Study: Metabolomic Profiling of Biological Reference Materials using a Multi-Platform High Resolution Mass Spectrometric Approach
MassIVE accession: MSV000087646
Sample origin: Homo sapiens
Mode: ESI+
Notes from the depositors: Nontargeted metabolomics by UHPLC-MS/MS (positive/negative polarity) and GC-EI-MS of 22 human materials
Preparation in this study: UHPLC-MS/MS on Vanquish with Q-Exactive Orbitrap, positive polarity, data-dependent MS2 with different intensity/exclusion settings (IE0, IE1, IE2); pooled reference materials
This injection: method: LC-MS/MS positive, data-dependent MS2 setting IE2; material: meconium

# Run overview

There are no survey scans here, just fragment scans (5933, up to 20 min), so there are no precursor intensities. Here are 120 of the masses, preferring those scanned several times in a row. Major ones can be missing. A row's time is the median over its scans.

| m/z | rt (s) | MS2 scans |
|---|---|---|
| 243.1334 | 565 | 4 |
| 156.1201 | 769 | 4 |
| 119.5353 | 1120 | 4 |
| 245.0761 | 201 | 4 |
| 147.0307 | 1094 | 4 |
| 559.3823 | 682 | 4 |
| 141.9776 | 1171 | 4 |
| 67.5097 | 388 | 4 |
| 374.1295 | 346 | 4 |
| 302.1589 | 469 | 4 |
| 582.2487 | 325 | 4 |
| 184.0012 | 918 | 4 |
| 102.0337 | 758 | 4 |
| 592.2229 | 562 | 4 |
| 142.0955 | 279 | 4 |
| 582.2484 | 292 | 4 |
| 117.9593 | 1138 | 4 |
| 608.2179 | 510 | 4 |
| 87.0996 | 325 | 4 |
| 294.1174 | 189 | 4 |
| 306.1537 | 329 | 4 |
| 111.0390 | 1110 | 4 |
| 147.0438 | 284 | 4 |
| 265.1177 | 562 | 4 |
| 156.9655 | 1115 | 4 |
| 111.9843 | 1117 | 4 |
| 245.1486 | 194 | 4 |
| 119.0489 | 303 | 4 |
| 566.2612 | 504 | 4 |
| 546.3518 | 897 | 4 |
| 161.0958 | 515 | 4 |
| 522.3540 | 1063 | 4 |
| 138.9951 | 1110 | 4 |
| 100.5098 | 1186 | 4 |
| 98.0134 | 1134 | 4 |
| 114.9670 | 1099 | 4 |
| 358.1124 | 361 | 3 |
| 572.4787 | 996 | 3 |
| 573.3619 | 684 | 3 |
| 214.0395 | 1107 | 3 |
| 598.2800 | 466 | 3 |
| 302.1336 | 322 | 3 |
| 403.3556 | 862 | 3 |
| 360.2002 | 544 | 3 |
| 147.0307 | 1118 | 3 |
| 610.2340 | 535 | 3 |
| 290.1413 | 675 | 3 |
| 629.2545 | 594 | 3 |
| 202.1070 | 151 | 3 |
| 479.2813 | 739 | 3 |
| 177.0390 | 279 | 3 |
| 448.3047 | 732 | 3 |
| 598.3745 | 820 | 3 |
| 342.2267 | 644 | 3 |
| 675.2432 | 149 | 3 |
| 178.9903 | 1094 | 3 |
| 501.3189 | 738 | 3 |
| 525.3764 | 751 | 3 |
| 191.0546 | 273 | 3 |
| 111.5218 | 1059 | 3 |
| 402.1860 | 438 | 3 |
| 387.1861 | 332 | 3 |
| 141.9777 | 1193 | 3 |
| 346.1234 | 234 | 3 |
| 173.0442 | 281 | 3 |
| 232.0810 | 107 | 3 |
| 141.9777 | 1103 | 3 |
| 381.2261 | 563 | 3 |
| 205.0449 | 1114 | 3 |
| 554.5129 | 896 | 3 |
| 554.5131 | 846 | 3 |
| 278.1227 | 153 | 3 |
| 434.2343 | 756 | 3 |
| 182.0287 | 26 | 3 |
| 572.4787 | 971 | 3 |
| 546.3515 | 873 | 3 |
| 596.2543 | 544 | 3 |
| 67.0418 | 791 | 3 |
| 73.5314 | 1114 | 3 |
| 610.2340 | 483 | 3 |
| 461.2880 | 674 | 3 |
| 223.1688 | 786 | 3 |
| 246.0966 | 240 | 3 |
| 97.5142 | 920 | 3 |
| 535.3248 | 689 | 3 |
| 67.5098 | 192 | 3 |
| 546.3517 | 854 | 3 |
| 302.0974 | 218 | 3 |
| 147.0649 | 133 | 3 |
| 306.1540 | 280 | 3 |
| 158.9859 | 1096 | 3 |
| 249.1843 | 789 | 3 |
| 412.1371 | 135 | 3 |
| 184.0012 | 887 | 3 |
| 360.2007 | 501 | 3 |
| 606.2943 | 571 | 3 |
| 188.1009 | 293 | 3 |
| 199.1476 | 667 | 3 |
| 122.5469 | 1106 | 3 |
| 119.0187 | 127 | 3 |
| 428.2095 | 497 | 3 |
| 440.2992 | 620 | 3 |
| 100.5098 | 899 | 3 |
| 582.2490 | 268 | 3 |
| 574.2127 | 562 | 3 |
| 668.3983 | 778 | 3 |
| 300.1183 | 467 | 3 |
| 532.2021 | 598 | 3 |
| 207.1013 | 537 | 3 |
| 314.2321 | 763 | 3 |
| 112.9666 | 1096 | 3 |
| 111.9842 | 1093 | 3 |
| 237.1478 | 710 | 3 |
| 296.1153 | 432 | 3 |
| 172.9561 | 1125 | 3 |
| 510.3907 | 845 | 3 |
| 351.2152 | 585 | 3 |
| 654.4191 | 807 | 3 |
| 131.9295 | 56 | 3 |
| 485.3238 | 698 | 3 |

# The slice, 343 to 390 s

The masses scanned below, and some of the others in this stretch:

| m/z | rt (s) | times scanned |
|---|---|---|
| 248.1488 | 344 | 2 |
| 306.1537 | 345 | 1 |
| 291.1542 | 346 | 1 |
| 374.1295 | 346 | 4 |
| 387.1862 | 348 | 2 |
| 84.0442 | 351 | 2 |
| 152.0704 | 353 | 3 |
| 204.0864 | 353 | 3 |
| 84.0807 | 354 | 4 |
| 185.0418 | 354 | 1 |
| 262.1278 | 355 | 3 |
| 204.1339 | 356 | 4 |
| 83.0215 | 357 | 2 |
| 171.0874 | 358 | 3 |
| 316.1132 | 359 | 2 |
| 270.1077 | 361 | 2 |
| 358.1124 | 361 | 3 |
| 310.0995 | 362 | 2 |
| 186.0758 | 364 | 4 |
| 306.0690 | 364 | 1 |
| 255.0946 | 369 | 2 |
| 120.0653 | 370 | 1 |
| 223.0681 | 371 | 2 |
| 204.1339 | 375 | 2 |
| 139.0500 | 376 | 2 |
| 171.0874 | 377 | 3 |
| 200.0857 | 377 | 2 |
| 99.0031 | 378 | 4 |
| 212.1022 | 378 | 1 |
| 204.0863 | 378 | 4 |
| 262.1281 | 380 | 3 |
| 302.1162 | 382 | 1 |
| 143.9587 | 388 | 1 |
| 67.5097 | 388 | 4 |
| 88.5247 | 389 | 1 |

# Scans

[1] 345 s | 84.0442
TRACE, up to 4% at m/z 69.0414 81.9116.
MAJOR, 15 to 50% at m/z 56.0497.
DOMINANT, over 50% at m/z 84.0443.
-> Ion formula C4H6NO+; adduct and structure open. Possibly formed in the source.
Peak formulas, by exact mass:
56.0497 C3H6N+ loss of CO
84.0443 precursor

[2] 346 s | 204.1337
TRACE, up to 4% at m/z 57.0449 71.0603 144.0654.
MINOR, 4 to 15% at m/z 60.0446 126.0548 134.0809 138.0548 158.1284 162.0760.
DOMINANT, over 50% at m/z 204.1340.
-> Ion formula probably C8H18N3O3+.
Peak formulas, by exact mass:
57.0449 C2H5N2+
60.0446 C2H6NO+
71.0603 C3H7N2+
126.0548 C6H8NO2+
134.0809 C5H12NO3+ loss of C3H6N2
144.0654 C6H10NO3+ loss of C2H8N2
158.1284 C7H16N3O+ loss of CH2O2
204.1340 precursor

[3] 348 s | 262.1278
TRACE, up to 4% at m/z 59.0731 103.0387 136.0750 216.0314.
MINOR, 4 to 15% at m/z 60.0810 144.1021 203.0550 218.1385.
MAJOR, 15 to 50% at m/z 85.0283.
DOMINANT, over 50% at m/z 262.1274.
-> Level 3: CAR 4:1;O2 | C11H19NO6 | [M+H]+.
Peak formulas, by exact mass:
60.0810 C3H10N+
85.0283 C4H5O2+
103.0387 C4H7O3+
144.1021 C7H14NO2+
203.0550 C8H11O6+ loss of C3H9N
218.1385 C10H20NO4+ loss of CO2
262.1274 precursor

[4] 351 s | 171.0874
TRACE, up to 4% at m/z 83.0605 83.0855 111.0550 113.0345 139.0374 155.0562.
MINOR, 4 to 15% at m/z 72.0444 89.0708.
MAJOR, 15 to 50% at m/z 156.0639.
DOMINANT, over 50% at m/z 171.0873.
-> Ion formula C6H11N4O2+; adduct and structure open.
Peak formulas, by exact mass:
72.0444 C3H6NO+ loss of C3H5N3O
89.0708 C3H9N2O+ loss of C3H2N2O
155.0562 C5H7N4O2+ loss of CH4
156.0639 C5H8N4O2+•
171.0873 precursor

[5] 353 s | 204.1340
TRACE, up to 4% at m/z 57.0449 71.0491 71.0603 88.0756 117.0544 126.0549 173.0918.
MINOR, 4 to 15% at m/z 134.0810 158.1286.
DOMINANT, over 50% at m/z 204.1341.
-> Ion C8H18N3O3+, likely [M+H]+ of C8H17N3O3; structure open.
Candidates for C8H17N3O3 [M+H]+, with the chance of each:
CN=C(NC)NCCCC(O)C(=O)O (in silico): 0.22
none of these: 0.78
Peak formulas, by exact mass:
57.0449 C2H5N2+
71.0491 C4H7O+
71.0603 C3H7N2+
88.0756 C4H10NO+
117.0544 C5H9O3+ loss of C3H9N3
126.0549 C6H8NO2+
134.0810 C5H12NO3+ loss of C3H6N2
158.1286 C7H16N3O+ loss of CH2O2
173.0918 C7H13N2O3+ loss of CH5N
204.1341 precursor

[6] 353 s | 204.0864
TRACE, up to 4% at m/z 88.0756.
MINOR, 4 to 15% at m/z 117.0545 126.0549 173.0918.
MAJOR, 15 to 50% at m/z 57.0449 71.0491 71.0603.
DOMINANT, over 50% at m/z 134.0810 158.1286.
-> Ion formula C8H14NO5+; adduct and structure open. This ion alone may not settle the call.

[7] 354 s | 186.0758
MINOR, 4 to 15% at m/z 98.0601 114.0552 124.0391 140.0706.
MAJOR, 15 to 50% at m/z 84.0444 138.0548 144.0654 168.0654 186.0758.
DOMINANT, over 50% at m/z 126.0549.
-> Ion formula C8H12NO4+; adduct and structure open.
Peak formulas, by exact mass:
84.0444 C4H6NO+
98.0601 C5H8NO+ loss of C3H4O3
114.0552 C5H8NO2+ loss of C3H4O2
124.0391 C6H6NO2+ loss of C2H6O2
126.0549 C6H8NO2+ loss of C2H4O2
138.0548 C7H8NO2+ loss of CH4O2
140.0706 C7H10NO2+ loss of CH2O2
144.0654 C6H10NO3+ loss of C2H2O
168.0654 C8H10NO3+ loss of H2O
186.0758 precursor

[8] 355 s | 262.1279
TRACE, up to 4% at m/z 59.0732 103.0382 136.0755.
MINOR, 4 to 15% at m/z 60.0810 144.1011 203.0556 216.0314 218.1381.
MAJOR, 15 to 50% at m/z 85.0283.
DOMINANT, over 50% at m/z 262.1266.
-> CAR 4:1;O2, C11H19NO6, [M+H]+; acylcarnitine by its class-specific fragments.
Peak formulas, by exact mass:
60.0810 C3H10N+
85.0283 C4H5O2+
103.0382 C4H7O3+
136.0755 C8H10NO+
144.1011 C7H14NO2+
203.0556 C8H11O6+ loss of C3H9N
218.1381 C10H20NO4+ loss of CO2
262.1266 precursor

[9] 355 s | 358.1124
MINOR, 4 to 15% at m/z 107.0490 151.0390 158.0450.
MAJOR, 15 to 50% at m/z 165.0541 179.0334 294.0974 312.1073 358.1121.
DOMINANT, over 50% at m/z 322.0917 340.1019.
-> Ion C15H20NO9+, likely [M+H]+ of C15H19NO9; structure open. Class: Carboxylic acids and derivatives.
Candidates for C15H19NO9 [M+H]+, with the chance of each:
O=C(O)C(Cc1ccc(O)cc1)NC(=O)C1OC(O)C(O)C(O)C1O (in silico): 0.16
none of these: 0.84
Peak formulas, by exact mass:
107.0490 C7H7O+
151.0390 C8H7O3+
158.0450 C6H8NO4+
165.0541 C9H9O3+
179.0334 C9H7O4+
294.0974 C14H16NO6+ loss of CH2O2 + H2O
312.1073 C14H18NO7+ loss of CH2O2
322.0917 C15H16NO7+ loss of 2 H2O
340.1019 C15H18NO8+ loss of H2O
358.1121 precursor

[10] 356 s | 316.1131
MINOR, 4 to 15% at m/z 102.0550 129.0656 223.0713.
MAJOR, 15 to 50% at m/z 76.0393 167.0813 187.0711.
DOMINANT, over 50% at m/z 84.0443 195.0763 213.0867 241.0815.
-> Ion formula C12H18N3O7+; adduct and structure open.
Candidates for C12H19N3O8 [M+H-H2O]+, with the chance of each:
Glu-Glu-Gly, NC(CCC(=O)O)C(=O)NC(CCC(=O)O)C(=O)NCC(=O)O: 0.21
none of these: 0.79
Peak formulas, by exact mass:
76.0393 C2H6NO2+
84.0443 C4H6NO+
102.0550 C4H8NO2+
129.0656 C5H9N2O2+
167.0813 C8H11N2O2+
187.0711 C7H11N2O4+
195.0763 C9H11N2O3+
213.0867 C9H13N2O4+
223.0713 C10H11N2O4+ loss of C2H7NO3
241.0815 C10H13N2O5+ loss of C2H5NO2

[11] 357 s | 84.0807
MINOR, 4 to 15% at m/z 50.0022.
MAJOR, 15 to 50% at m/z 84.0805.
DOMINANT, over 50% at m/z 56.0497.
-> Ion formula C5H10N+; adduct and structure open.
Peak formulas, by exact mass:
56.0497 C3H6N+ loss of C2H4
84.0805 precursor

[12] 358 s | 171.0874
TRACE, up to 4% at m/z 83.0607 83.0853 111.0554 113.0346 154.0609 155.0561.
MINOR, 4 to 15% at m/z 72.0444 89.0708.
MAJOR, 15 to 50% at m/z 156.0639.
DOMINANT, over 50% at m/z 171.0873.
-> Ion formula C6H11N4O2+; adduct and structure open.
Peak formulas, by exact mass:
72.0444 C3H6NO+ loss of C3H5N3O
89.0708 C3H9N2O+ loss of C3H2N2O
155.0561 C5H7N4O2+ loss of CH4
156.0639 C5H8N4O2+•
171.0873 precursor

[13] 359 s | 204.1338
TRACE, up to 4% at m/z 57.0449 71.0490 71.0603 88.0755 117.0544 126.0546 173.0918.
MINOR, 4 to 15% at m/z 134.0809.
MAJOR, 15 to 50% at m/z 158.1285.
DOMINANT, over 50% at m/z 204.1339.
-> Ion C8H18N3O3+, likely [M+H]+ of C8H17N3O3; structure open.
Candidates for C8H17N3O3 [M+H]+, with the chance of each:
CN=C(NC)NCCCC(O)C(=O)O (in silico): 0.22
none of these: 0.78
Peak formulas, by exact mass:
57.0449 C2H5N2+
71.0490 C4H7O+
71.0603 C3H7N2+
88.0755 C4H10NO+
117.0544 C5H9O3+ loss of C3H9N3
126.0546 C6H8NO2+
134.0809 C5H12NO3+ loss of C3H6N2
158.1285 C7H16N3O+ loss of CH2O2
173.0918 C7H13N2O3+ loss of CH5N
204.1339 precursor

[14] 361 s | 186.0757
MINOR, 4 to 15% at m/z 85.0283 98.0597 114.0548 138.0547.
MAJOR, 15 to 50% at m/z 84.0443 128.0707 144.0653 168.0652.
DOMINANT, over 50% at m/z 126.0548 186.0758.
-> Ion formula C8H12NO4+; adduct and structure open.
Candidates, with the chance of each:
CC(=O)NC1C2OCC(O2)C(O)C1O as [M+H-H2O]+: 0.06
N-acetylglucosamine, CC(=O)NC1C(O)OC(CO)C(O)C1O as [M+H-2H2O]+: 0.05
CC(=O)NC1=CC(O)C(CO)OC1O as [M+H-H2O]+: 0.03
none of these: 0.86
Peak formulas, by exact mass:
84.0443 C4H6NO+
85.0283 C4H5O2+
98.0597 C5H8NO+ loss of C3H4O3
114.0548 C5H8NO2+ loss of C3H4O2
126.0548 C6H8NO2+ loss of C2H4O2
128.0707 C6H10NO2+ loss of C2H2O2
138.0547 C7H8NO2+ loss of CH4O2
144.0653 C6H10NO3+ loss of C2H2O
168.0652 C8H10NO3+ loss of H2O
186.0758 precursor

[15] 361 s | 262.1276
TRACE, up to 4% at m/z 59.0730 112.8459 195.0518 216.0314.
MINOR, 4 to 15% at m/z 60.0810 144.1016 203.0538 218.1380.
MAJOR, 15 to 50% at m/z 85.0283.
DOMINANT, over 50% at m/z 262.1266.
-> CAR 4:1;O2, C11H19NO6, [M+H]+; acylcarnitine by its class-specific fragments. The places of the oxygens and of any double bond are not determined.
Peak formulas, by exact mass:
60.0810 C3H10N+
85.0283 C4H5O2+
144.1016 C7H14NO2+
203.0538 C8H11O6+ loss of C3H9N
218.1380 C10H20NO4+ loss of CO2
262.1266 precursor

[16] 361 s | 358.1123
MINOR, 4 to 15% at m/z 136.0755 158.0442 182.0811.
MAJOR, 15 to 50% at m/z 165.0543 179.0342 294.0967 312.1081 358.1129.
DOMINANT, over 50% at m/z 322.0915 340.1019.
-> Ion C15H20NO9+, likely [M+H]+ of C15H19NO9; structure open.
Candidates for C15H19NO9 [M+H]+, with the chance of each:
O=C(O)C(Cc1ccc(O)cc1)NC(=O)C1OC(O)C(O)C(O)C1O (in silico): 0.16
none of these: 0.84
Peak formulas, by exact mass:
136.0755 C8H10NO+
158.0442 C6H8NO4+
165.0543 C9H9O3+
179.0342 C9H7O4+
182.0811 C9H12NO3+
294.0967 C14H16NO6+ loss of CH2O2 + H2O
312.1081 C14H18NO7+ loss of CH2O2
322.0915 C15H16NO7+ loss of 2 H2O
340.1019 C15H18NO8+ loss of H2O
358.1129 precursor

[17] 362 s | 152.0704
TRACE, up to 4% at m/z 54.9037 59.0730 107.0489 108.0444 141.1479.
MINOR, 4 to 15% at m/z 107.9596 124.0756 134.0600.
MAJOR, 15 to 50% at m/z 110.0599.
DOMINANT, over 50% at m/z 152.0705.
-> Ion formula C8H10NO2+; adduct and structure open.
Peak formulas, by exact mass:
107.0489 C7H7O+ loss of CH3NO
108.0444 C6H6NO+ loss of C2H4O
110.0599 C6H8NO+ loss of C2H2O
124.0756 C7H10NO+ loss of CO
134.0600 C8H8NO+ loss of H2O
152.0705 precursor

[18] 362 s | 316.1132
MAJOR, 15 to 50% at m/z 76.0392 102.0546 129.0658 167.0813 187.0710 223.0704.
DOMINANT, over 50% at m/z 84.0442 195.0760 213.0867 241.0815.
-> Ion formula C12H18N3O7+; adduct and structure open.
Candidates for C12H19N3O8 [M+H-H2O]+, with the chance of each:
Glu-Glu-Gly, NC(CCC(=O)O)C(=O)NC(CCC(=O)O)C(=O)NCC(=O)O: 0.21
none of these: 0.79
Peak formulas, by exact mass:
76.0392 C2H6NO2+
84.0442 C4H6NO+
102.0546 C4H8NO2+
129.0658 C5H9N2O2+
167.0813 C8H11N2O2+
187.0710 C7H11N2O4+
195.0760 C9H11N2O3+
213.0867 C9H13N2O4+
223.0704 C10H11N2O4+ loss of C2H7NO3
241.0815 C10H13N2O5+ loss of C2H5NO2

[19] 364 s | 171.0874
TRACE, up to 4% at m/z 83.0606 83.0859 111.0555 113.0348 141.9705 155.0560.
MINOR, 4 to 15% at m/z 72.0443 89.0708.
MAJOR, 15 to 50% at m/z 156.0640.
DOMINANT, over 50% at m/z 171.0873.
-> Ion formula C6H11N4O2+; adduct and structure open.
Peak formulas, by exact mass:
72.0443 C3H6NO+ loss of C3H5N3O
89.0708 C3H9N2O+ loss of C3H2N2O
155.0560 C5H7N4O2+ loss of CH4
156.0640 C5H8N4O2+•
171.0873 precursor

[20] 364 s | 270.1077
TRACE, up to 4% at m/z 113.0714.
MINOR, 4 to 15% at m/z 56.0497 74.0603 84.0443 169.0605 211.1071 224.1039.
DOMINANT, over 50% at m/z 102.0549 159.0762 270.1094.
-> Ion formula C11H16N3O5+; adduct and structure open. This ion alone may not settle the call.
Peak formulas, by exact mass:
56.0497 C3H6N+
74.0603 C3H8NO+
84.0443 C4H6NO+
102.0549 C4H8NO2+
159.0762 C6H11N2O3+
169.0605 C7H9N2O3+
211.1071 C10H15N2O3+ loss of CHNO2
270.1094 precursor

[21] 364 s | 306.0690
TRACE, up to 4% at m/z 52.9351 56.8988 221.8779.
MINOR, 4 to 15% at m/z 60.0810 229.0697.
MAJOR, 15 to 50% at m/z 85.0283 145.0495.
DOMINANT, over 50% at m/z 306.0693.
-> Ion formula C11H13N3NaO6+; adduct and structure open. Class: Carboxylic acids and derivatives. This ion alone may not settle the call.
Peak formulas, by exact mass:
60.0810 C3H10N+
85.0283 C4H5O2+
145.0495 C6H9O4+
229.0697 C10H13O6+ loss of CN3Na
306.0693 precursor

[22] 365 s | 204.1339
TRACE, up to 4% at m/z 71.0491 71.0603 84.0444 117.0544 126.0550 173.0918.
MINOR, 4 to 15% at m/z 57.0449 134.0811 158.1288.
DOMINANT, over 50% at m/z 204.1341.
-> Ion C8H18N3O3+, likely [M+H]+ of C8H17N3O3; structure open.
Candidates for C8H17N3O3 [M+H]+, with the chance of each:
CN=C(NC)NCCCC(O)C(=O)O (in silico): 0.22
none of these: 0.78
Peak formulas, by exact mass:
57.0449 C2H5N2+
71.0491 C4H7O+
71.0603 C3H7N2+
84.0444 C4H6NO+
117.0544 C5H9O3+ loss of C3H9N3
126.0550 C6H8NO2+
134.0811 C5H12NO3+ loss of C3H6N2
158.1288 C7H16N3O+ loss of CH2O2
173.0918 C7H13N2O3+ loss of CH5N
204.1341 precursor

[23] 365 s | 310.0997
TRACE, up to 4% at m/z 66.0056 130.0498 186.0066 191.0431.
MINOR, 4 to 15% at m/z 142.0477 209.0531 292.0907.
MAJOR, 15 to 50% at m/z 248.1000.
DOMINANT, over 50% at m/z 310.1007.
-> Ion formula probably C11H17N3NaO6+. This ion alone may not settle the call.
Peak formulas, by exact mass:
130.0498 C5H8NO3+
142.0477 C4H9NNaO3+
191.0431 C7H8N2NaO3+
209.0531 C7H10N2NaO4+
248.1000 C10H15N3NaO3+ loss of CH2O3
292.0907 C11H15N3NaO5+ loss of H2O
310.1007 precursor

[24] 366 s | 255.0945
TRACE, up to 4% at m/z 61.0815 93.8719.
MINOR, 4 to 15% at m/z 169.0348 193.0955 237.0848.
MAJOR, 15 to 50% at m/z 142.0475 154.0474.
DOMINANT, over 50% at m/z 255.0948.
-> Ion C9H16N2NaO5+, likely [M+Na]+ of C9H16N2O5; structure open.
Candidates for C9H16N2O5 [M+Na]+, with the chance of each:
Hydroxyprolyl-Threonine, CC(O)C(NC(=O)C1CC(O)CN1)C(=O)O: 0.24
2-[[(2S)-2-acetamidopropanoyl]amino]-3-hydroxybutanoic acid, CC(=O)NC(C)C(=O)NC(C(=O)O)C(C)O (in silico): 0.05
none of these: 0.71
Peak formulas, by exact mass:
142.0475 C4H9NNaO3+
154.0474 C5H9NNaO3+
193.0955 C8H14N2NaO2+ loss of CH2O3
237.0848 C9H14N2NaO4+ loss of H2O
255.0948 precursor

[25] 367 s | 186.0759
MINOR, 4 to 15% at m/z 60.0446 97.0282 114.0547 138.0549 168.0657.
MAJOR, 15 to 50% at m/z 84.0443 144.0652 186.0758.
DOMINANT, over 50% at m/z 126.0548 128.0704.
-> Ion formula C8H12NO4+; adduct and structure open.
Peak formulas, by exact mass:
60.0446 C2H6NO+
84.0443 C4H6NO+
97.0282 C5H5O2+ loss of C3H7NO2
114.0547 C5H8NO2+ loss of C3H4O2
126.0548 C6H8NO2+ loss of C2H4O2
128.0704 C6H10NO2+ loss of C2H2O2
138.0549 C7H8NO2+ loss of CH4O2
144.0652 C6H10NO3+ loss of C2H2O
168.0657 C8H10NO3+ loss of H2O
186.0758 precursor

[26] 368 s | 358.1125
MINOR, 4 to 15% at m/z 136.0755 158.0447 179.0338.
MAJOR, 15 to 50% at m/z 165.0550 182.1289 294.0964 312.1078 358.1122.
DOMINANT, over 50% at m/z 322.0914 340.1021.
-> Ion C15H20NO9+, likely [M+H]+ of C15H19NO9; structure open.
Candidates for C15H19NO9 [M+H]+, with the chance of each:
O=C(O)C(Cc1ccc(O)cc1)NC(=O)C1OC(O)C(O)C(O)C1O (in silico): 0.16
none of these: 0.84
Peak formulas, by exact mass:
136.0755 C8H10NO+
158.0447 C6H8NO4+
165.0550 C9H9O3+
179.0338 C9H7O4+
294.0964 C14H16NO6+ loss of CH2O2 + H2O
312.1078 C14H18NO7+ loss of CH2O2
322.0914 C15H16NO7+ loss of 2 H2O
340.1021 C15H18NO8+ loss of H2O
358.1122 precursor

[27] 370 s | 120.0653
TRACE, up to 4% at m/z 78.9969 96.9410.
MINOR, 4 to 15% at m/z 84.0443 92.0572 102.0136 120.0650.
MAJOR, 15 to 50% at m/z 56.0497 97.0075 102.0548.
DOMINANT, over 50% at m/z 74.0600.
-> Ion formula C4H10NO3+; adduct and structure open. This ion alone may not settle the call.
Peak formulas, by exact mass:
56.0497 C3H6N+ loss of CH2O2 + H2O
74.0600 C3H8NO+ loss of CH2O2
84.0443 C4H6NO+ loss of 2 H2O
102.0548 C4H8NO2+ loss of H2O
120.0650 precursor

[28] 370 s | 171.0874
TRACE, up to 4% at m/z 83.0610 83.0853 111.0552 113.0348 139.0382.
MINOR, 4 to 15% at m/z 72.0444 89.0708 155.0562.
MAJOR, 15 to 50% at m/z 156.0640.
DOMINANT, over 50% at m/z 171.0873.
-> Ion formula C6H11N4O2+; adduct and structure open.
Peak formulas, by exact mass:
72.0444 C3H6NO+ loss of C3H5N3O
89.0708 C3H9N2O+ loss of C3H2N2O
155.0562 C5H7N4O2+ loss of CH4
156.0640 C5H8N4O2+•
171.0873 precursor

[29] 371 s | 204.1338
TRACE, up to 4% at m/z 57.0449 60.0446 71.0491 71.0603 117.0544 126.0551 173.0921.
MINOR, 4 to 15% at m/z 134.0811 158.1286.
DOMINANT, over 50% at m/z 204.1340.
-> Ion C8H18N3O3+, likely [M+H]+ of C8H17N3O3; structure open.
Candidates for C8H17N3O3 [M+H]+, with the chance of each:
CN=C(NC)NCCCC(O)C(=O)O (in silico): 0.22
none of these: 0.78
Peak formulas, by exact mass:
57.0449 C2H5N2+
60.0446 C2H6NO+
71.0491 C4H7O+
71.0603 C3H7N2+
117.0544 C5H9O3+ loss of C3H9N3
126.0551 C6H8NO2+
134.0811 C5H12NO3+ loss of C3H6N2
158.1286 C7H16N3O+ loss of CH2O2
173.0921 C7H13N2O3+ loss of CH5N
204.1340 precursor

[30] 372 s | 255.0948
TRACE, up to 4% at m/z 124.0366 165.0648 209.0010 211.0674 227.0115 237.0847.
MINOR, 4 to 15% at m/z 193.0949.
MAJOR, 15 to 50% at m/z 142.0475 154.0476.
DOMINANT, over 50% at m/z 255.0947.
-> Ion C9H16N2NaO5+, likely [M+Na]+ of C9H16N2O5; structure open.
Candidates for C9H16N2O5 [M+Na]+, with the chance of each:
Hydroxyprolyl-Threonine, CC(O)C(NC(=O)C1CC(O)CN1)C(=O)O: 0.24
2-[[(2S)-2-acetamidopropanoyl]amino]-3-hydroxybutanoic acid, CC(=O)NC(C)C(=O)NC(C(=O)O)C(C)O (in silico): 0.05
none of these: 0.71
Peak formulas, by exact mass:
142.0475 C4H9NNaO3+
154.0476 C5H9NNaO3+
165.0648 C8H9N2O2+
193.0949 C8H14N2NaO2+ loss of CH2O3
237.0847 C9H14N2NaO4+ loss of H2O
255.0947 precursor

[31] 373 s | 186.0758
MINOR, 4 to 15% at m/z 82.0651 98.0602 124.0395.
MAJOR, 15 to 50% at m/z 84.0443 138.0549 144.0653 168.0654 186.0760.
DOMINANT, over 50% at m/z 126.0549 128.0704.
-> Ion formula C8H12NO4+; adduct and structure open.
Candidates, with the chance of each:
CC(=O)NC1C2OCC(O2)C(O)C1O as [M+H-H2O]+: 0.06
N-acetylglucosamine, CC(=O)NC1C(O)OC(CO)C(O)C1O as [M+H-2H2O]+: 0.05
CC(=O)NC1=CC(O)C(CO)OC1O as [M+H-H2O]+: 0.03
none of these: 0.86
Peak formulas, by exact mass:
82.0651 C5H8N+
84.0443 C4H6NO+
98.0602 C5H8NO+ loss of C3H4O3
124.0395 C6H6NO2+ loss of C2H6O2
126.0549 C6H8NO2+ loss of C2H4O2
128.0704 C6H10NO2+ loss of C2H2O2
138.0549 C7H8NO2+ loss of CH4O2
144.0653 C6H10NO3+ loss of C2H2O
168.0654 C8H10NO3+ loss of H2O
186.0760 precursor

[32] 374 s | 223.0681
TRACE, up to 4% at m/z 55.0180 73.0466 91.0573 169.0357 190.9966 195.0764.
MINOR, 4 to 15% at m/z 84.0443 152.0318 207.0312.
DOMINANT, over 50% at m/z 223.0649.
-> Likely siloxane background ion.

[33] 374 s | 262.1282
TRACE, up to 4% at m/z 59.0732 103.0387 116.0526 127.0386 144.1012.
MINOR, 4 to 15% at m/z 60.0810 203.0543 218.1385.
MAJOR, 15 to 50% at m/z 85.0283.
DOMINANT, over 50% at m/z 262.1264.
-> Fragments are those of a acylcarnitine. Mass fits CAR 4:1;O2, C11H19NO6, as [M+H]+.
Peak formulas, by exact mass:
60.0810 C3H10N+
85.0283 C4H5O2+
103.0387 C4H7O3+
127.0386 C6H7O3+
144.1012 C7H14NO2+
203.0543 C8H11O6+ loss of C3H9N
218.1385 C10H20NO4+ loss of CO2
262.1264 precursor

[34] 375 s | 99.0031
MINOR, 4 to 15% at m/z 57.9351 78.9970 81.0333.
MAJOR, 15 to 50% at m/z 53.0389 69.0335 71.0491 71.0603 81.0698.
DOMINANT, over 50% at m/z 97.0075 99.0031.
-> Neutral losses: HF to 78.9970. No confident formula. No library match.

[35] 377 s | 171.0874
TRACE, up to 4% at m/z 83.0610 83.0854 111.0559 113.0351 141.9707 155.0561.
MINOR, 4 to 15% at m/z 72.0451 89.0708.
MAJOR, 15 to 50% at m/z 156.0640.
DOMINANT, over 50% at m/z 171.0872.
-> Ion formula C6H11N4O2+; adduct and structure open.
Peak formulas, by exact mass:
72.0451 C3H6NO+ loss of C3H5N3O
89.0708 C3H9N2O+ loss of C3H2N2O
155.0561 C5H7N4O2+ loss of CH4
156.0640 C5H8N4O2+•
171.0872 precursor

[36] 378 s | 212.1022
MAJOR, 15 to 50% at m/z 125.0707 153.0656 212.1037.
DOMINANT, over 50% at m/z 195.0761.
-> Ion C9H14N3O3+, likely [M+H]+ of C9H13N3O3; structure open.
Candidates for C9H13N3O3 [M+H]+, with the chance of each:
NC(=O)CC1NC(=O)C2CCCN2C1=O (in silico): 0.21
none of these: 0.79
Peak formulas, by exact mass:
125.0707 C6H9N2O+ loss of C3H5NO2
153.0656 C7H9N2O2+ loss of C2H5NO
195.0761 C9H11N2O3+ loss of NH3
212.1037 precursor

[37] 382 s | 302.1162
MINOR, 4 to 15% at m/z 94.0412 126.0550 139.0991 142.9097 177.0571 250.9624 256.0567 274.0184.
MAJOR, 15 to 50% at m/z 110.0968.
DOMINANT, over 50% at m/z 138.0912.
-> Ranked ion formulas (unconfirmed): C12H20N3O4S+, score 0.67; C20H16NO2+, score 0.33. If right, neutral C12H19N3O4S, [M+H]+. Under C12H20N3O4S+: fragment formulas: 177.0571 C7H13O3S+, 138.0912 C8H12NO+, 126.0550 C6H8NO2+, 110.0968 C7H12N+. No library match.

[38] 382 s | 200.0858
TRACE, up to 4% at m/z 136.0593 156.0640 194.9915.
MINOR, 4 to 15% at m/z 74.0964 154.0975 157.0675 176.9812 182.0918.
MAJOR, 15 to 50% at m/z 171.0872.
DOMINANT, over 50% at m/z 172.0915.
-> Ion formula C7H11N4O3+; adduct and structure open. What was isolated is the M+1 isotope of that ion.

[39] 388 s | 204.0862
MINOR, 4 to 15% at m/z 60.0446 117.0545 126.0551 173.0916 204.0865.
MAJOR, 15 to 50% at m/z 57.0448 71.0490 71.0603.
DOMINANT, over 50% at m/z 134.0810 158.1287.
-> Ion formula C8H14NO5+; adduct and structure open. A better scan would help confirm this.

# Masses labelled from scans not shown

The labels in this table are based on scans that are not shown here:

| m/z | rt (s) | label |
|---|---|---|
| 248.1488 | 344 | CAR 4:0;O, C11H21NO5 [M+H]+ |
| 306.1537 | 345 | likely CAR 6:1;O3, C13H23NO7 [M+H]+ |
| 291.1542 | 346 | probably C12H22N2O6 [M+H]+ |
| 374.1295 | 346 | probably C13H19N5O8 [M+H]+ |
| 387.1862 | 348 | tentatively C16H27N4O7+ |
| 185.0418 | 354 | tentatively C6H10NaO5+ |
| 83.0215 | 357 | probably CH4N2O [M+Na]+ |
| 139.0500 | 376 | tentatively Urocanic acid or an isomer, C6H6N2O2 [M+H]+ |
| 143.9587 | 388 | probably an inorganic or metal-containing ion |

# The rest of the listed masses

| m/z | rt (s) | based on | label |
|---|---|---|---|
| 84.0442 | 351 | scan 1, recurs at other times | C4H6NO+ (perhaps background, or a peak's tail) |
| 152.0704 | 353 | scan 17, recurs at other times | C8H10NO2+ (perhaps background, or a peak's tail) |
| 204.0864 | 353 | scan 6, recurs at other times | probably C8H14NO5+ (perhaps background, or a peak's tail) |
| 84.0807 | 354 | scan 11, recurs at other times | C5H10N+ (perhaps background, or a peak's tail) |
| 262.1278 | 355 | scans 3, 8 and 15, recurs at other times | CAR 4:1;O2, C11H19NO6 [M+H]+ (perhaps background, or a peak's tail) |
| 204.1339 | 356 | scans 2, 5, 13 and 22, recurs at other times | probably C8H17N3O3 [M+H]+ (perhaps background, or a peak's tail) |
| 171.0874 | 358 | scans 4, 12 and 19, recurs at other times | C6H11N4O2+ (perhaps background, or a peak's tail) |
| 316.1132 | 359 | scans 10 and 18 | C12H18N3O7+ |
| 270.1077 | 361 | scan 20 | probably C11H16N3O5+ |
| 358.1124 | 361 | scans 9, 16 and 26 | probably C15H19NO9 [M+H]+ |
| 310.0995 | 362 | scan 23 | tentatively C11H17N3NaO6+ |
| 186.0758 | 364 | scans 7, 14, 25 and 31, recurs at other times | C8H12NO4+ (perhaps background, or a peak's tail) |
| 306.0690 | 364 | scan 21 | probably C11H13N3NaO6+ |
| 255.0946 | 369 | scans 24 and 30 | probably C9H16N2O5 [M+Na]+ |
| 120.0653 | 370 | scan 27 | probably C4H10NO3+ |
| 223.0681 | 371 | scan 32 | probably a siloxane background ion |
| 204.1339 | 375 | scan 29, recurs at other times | probably C8H17N3O3 [M+H]+ (perhaps background, or a peak's tail) |
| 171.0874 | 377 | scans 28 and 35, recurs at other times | C6H11N4O2+ (perhaps background, or a peak's tail) |
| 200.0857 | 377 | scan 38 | perhaps an isotope peak of C7H11N4O3+ |
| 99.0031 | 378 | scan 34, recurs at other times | unknown (perhaps background, or a peak's tail) |
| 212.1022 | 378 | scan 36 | probably C9H13N3O3 [M+H]+ |
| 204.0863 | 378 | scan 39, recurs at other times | probably C8H14NO5+ (perhaps background, or a peak's tail) |
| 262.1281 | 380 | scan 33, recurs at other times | CAR 4:1;O2, C11H19NO6 [M+H]+ (perhaps background, or a peak's tail) |
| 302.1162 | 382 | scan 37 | unknown |
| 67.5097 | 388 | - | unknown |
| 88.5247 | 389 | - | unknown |